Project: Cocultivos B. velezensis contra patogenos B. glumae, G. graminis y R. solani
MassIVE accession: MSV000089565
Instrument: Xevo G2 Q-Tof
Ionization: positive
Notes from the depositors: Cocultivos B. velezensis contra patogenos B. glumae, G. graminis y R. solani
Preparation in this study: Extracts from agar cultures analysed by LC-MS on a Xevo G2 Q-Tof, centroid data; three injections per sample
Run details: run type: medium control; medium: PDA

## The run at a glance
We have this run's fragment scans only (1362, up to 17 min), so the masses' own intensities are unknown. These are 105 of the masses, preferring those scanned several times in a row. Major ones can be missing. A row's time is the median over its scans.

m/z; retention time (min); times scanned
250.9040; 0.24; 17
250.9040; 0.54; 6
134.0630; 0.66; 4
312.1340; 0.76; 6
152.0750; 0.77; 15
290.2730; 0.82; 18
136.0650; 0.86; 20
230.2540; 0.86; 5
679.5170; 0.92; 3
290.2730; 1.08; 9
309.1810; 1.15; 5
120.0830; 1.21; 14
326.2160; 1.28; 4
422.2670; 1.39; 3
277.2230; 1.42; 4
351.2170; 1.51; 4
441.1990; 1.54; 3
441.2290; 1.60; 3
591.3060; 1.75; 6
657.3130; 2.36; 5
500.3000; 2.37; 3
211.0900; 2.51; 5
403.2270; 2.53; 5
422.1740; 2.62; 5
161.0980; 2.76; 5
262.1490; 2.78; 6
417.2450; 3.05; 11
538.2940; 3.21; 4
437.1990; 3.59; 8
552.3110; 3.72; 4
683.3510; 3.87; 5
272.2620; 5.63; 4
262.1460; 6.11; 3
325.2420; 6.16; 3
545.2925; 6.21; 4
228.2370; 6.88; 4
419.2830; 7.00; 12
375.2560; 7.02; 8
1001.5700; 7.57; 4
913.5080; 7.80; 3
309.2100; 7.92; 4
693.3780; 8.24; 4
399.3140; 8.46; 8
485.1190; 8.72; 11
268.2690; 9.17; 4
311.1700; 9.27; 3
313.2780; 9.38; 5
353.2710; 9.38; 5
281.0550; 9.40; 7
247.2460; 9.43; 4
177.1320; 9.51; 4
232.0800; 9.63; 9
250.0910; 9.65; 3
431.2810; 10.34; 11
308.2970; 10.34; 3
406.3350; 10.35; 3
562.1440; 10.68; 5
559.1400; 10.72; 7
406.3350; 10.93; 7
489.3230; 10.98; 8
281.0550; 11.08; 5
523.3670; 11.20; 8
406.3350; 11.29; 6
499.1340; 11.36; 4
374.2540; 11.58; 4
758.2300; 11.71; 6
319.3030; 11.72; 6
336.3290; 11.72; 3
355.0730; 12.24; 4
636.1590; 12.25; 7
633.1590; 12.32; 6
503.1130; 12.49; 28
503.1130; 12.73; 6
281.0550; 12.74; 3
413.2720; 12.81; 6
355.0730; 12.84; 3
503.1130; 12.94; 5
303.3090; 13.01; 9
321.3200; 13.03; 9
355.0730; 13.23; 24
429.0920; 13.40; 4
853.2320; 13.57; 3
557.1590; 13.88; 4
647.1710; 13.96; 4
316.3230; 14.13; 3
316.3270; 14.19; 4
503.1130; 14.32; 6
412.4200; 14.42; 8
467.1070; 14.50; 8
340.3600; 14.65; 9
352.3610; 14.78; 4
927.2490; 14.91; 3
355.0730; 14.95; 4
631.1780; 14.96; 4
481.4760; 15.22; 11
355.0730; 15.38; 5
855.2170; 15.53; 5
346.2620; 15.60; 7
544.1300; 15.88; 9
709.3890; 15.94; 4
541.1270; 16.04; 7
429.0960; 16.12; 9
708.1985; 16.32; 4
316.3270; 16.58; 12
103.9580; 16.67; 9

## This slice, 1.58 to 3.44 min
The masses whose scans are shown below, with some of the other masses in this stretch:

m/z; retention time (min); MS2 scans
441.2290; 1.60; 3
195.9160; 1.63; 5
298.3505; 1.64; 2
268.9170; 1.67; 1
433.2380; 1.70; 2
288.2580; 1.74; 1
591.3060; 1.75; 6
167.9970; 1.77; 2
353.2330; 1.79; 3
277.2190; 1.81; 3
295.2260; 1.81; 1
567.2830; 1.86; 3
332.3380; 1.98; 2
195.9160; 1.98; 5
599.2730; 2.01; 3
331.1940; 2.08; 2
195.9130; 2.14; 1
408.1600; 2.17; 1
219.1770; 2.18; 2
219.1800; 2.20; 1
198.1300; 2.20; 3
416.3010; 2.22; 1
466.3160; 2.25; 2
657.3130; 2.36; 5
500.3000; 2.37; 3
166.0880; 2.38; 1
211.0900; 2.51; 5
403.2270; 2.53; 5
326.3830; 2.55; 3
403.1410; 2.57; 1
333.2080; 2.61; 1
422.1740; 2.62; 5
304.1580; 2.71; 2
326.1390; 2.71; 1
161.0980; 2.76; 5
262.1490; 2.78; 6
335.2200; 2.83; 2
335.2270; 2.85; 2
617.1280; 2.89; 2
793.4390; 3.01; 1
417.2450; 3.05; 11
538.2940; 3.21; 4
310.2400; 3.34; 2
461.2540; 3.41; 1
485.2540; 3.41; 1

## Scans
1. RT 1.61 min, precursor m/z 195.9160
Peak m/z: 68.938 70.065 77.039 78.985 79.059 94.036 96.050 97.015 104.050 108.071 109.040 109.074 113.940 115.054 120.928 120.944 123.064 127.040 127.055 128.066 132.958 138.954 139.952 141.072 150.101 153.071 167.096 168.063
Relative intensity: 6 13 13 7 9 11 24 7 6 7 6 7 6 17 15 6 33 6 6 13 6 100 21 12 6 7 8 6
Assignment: No formula scored well. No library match.

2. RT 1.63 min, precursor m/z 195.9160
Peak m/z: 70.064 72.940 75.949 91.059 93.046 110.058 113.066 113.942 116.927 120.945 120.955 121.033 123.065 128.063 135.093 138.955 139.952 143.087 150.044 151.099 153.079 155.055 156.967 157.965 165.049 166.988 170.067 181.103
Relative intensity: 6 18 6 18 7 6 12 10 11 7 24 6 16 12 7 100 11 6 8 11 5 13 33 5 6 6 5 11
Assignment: No formula scored well. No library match.

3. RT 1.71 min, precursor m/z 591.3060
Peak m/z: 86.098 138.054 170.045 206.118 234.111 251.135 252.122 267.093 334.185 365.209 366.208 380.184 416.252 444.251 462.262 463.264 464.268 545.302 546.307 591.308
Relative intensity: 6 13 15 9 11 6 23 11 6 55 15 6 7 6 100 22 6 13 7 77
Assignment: Losses from the precursor: C5H7NO3 to 462.262. Tentative formulas, best first: C29H43N4O9+, score 0.08. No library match.

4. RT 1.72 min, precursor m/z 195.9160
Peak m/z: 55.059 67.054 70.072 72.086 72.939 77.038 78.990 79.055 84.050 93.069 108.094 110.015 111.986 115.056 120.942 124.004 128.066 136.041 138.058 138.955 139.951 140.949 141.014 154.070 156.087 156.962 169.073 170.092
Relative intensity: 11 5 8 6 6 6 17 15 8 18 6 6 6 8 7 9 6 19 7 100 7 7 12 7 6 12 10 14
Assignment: Reads as inorganic or metal-containing ion. This scan alone may not settle the call. Estimated probability 0.78.

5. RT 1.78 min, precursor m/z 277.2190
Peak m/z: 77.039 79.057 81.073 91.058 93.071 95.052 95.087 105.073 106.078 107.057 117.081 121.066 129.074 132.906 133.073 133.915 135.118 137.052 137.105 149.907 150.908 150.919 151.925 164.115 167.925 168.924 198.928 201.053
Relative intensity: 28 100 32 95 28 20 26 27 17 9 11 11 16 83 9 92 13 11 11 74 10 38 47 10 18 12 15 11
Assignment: Tentative composition C18H29O2+. Much of the strong signal is not assigned to this ion.

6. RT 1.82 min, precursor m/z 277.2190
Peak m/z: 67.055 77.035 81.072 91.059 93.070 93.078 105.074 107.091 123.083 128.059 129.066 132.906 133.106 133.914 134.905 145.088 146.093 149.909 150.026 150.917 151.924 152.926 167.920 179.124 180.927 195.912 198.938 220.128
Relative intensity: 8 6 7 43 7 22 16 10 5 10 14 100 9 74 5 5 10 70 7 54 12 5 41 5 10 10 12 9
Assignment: Tentative composition C18H29O2+. This scan alone may not settle the call. Much of the strong signal is not assigned to this ion.

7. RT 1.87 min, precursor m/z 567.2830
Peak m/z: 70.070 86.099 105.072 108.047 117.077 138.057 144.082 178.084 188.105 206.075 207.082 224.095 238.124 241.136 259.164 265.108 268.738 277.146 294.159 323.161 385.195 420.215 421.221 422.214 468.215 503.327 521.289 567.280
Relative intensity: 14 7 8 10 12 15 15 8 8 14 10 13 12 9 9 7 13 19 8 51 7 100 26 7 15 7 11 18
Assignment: Fragments with one fitting formula: 144.082 C10H10N+, 138.057 C7H8NO2+. No formula scored well. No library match.

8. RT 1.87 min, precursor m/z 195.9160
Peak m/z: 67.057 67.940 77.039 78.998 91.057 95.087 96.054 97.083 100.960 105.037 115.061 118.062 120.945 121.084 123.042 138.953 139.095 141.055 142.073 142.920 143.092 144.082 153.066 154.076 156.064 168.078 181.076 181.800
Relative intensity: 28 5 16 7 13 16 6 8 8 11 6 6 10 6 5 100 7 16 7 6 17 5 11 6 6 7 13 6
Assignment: Reads as inorganic or metal-containing ion. This scan alone may not settle the call. Estimated probability 0.78.

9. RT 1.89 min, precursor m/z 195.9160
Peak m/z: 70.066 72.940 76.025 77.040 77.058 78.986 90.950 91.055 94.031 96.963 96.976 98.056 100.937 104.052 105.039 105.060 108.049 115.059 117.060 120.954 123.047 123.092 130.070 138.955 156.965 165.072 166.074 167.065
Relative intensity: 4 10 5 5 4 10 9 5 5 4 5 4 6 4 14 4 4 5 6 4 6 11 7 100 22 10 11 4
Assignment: Reads as inorganic or metal-containing ion. This scan alone may not settle the call. Estimated probability 0.78.

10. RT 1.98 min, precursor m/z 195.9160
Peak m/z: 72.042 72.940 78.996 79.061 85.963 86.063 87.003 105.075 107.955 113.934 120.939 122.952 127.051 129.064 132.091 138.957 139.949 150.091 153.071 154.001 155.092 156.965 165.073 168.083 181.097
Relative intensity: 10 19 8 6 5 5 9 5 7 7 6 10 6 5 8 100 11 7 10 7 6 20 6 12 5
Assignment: Reads as inorganic or metal-containing ion. This scan alone may not settle the call. Estimated probability 0.78.

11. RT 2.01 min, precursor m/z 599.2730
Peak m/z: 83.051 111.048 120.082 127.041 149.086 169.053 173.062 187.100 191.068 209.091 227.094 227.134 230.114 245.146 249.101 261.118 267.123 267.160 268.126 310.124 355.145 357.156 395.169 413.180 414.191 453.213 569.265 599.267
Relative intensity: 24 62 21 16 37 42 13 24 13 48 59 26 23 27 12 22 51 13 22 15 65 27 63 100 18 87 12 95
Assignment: Losses from the precursor: C6H10O4 to 453.213. Fragments with one fitting formula: 120.082 C8H10N+. No formula scored well. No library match.

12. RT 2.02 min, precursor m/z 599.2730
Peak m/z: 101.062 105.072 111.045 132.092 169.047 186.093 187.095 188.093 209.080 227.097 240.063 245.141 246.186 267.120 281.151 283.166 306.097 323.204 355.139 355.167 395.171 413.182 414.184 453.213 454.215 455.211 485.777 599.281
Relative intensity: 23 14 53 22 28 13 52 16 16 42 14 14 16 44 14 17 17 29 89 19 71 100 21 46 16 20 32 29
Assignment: C27H44NaO13+; most likely C27H44O13 as [M+Na]+. No structure assigned. This scan alone may not settle the call. Estimated probability 0.89.
Annotated peaks:
- 111.045 C6H7O2+
- 187.095 C7H16NaO4+
- 209.080 C9H14NaO4+
- 245.141 C12H21O5+
- 267.120 C21H15+
- 306.097 C12H18O9+•
- 355.139 C15H24NaO8+
- 453.213 C21H34NaO9+

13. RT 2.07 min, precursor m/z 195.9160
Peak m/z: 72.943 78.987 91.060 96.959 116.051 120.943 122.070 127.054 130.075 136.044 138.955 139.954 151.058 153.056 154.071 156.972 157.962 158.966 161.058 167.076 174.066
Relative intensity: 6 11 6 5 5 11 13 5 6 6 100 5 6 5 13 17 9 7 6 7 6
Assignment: Reads as inorganic or metal-containing ion. This scan alone may not settle the call. Estimated probability 0.78.

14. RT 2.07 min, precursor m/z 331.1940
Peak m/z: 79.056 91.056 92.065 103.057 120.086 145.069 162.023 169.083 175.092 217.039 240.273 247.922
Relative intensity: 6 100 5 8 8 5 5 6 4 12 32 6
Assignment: Tentative composition C21H23N4+. Much of the strong signal is not assigned to this ion.

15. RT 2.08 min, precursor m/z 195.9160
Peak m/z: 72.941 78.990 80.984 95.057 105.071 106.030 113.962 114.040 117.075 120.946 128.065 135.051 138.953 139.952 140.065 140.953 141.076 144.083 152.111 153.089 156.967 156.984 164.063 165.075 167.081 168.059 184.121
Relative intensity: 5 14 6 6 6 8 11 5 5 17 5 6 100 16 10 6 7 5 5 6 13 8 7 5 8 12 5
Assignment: Reads as inorganic or metal-containing ion. This scan alone may not settle the call. Estimated probability 0.78.

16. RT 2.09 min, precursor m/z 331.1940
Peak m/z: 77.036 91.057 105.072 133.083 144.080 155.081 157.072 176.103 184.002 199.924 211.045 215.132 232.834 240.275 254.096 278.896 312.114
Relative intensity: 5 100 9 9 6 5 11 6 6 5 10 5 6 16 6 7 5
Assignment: Tentative composition C21H23N4+. This scan alone may not settle the call. Much of the strong signal is not assigned to this ion.

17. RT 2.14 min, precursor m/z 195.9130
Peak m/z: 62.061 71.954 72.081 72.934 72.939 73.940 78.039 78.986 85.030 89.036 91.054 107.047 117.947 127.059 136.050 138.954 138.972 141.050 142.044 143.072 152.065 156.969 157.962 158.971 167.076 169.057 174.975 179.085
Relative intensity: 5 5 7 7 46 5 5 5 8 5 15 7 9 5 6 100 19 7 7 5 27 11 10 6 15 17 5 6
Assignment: No formula scored well. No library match.

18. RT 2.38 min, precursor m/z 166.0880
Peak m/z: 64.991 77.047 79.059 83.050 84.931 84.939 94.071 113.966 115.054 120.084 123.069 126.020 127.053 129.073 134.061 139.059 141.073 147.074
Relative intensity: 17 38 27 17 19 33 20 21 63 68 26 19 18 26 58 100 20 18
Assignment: C9H12NO2+; most likely C9H11NO2 as [M+H]+. No structure assigned. Much of the strong signal is not assigned to this ion.

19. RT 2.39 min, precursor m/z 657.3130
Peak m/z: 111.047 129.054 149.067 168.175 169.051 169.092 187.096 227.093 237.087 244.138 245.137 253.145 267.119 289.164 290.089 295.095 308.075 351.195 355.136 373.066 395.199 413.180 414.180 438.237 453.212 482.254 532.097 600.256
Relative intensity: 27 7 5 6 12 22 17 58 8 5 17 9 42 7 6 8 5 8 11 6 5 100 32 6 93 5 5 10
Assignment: Tentative composition C30H50NaO14+. Estimated probability 0.51.
Annotated peaks:
- 129.054 C4H10NaO3+
- 169.051 C8H9O4+
- 187.096 C7H16NaO4+
- 227.093 C11H15O5+
- 245.137 C10H22NaO5+
- 253.145 C14H21O4+
- 267.119 C21H15+
- 289.164 C12H26NaO6+
- 355.136 C24H19O3+
- 413.180 C18H30NaO9+
- 453.212 C21H34NaO9+

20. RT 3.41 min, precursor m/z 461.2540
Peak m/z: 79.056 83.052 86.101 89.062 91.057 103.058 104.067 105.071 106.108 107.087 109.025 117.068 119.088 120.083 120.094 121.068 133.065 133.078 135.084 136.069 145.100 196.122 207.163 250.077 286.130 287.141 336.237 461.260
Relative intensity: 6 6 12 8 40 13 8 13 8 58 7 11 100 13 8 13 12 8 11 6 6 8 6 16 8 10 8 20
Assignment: Fragments with one fitting formula: 105.071 C8H9+, 79.056 C6H7+. No formula scored well. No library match.

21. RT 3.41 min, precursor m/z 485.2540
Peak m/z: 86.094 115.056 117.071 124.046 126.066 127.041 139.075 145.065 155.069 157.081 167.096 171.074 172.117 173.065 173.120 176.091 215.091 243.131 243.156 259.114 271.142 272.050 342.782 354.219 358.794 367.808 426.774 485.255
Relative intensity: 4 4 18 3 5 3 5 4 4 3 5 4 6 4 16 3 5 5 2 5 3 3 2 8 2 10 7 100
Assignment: Fragments with one fitting formula: 126.066 C5H8N3O+, 117.071 C9H9+, 115.056 C9H7+. No formula scored well. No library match.

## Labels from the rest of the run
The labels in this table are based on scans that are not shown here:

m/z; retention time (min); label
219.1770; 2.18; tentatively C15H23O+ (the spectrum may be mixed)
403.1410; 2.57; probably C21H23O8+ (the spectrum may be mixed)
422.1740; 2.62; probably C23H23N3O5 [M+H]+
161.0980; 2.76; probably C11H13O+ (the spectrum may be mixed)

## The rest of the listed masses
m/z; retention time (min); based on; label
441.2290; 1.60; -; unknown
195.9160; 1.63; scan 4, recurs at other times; probably an inorganic or metal-containing ion (perhaps background, or a peak's tail)
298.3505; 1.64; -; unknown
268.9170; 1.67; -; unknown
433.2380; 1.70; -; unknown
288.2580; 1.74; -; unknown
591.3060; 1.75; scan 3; unknown
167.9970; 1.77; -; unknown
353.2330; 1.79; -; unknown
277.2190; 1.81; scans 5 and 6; tentatively C18H29O2+ (the spectrum may be mixed)
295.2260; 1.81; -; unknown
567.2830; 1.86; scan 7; unknown
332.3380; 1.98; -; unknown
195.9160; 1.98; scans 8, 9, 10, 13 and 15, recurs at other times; probably an inorganic or metal-containing ion (perhaps background, or a peak's tail)
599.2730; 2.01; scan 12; probably C27H44O13 [M+Na]+
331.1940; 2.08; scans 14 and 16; tentatively C21H23N4+ (the spectrum may be mixed)
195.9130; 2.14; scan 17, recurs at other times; unknown (perhaps background, or a peak's tail)
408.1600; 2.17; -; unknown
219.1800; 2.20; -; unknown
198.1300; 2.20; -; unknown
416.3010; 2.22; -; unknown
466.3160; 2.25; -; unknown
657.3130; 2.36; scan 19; tentatively C30H50NaO14+
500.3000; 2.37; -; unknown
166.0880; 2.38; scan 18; probably C9H11NO2 [M+H]+ (the spectrum may be mixed)
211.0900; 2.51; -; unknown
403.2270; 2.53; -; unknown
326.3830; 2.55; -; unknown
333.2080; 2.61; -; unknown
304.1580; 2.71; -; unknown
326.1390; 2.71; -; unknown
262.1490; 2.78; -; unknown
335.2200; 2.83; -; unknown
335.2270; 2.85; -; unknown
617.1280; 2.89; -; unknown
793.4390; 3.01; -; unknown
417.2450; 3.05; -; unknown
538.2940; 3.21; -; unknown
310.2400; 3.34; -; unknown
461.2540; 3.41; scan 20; unknown
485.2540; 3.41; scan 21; unknown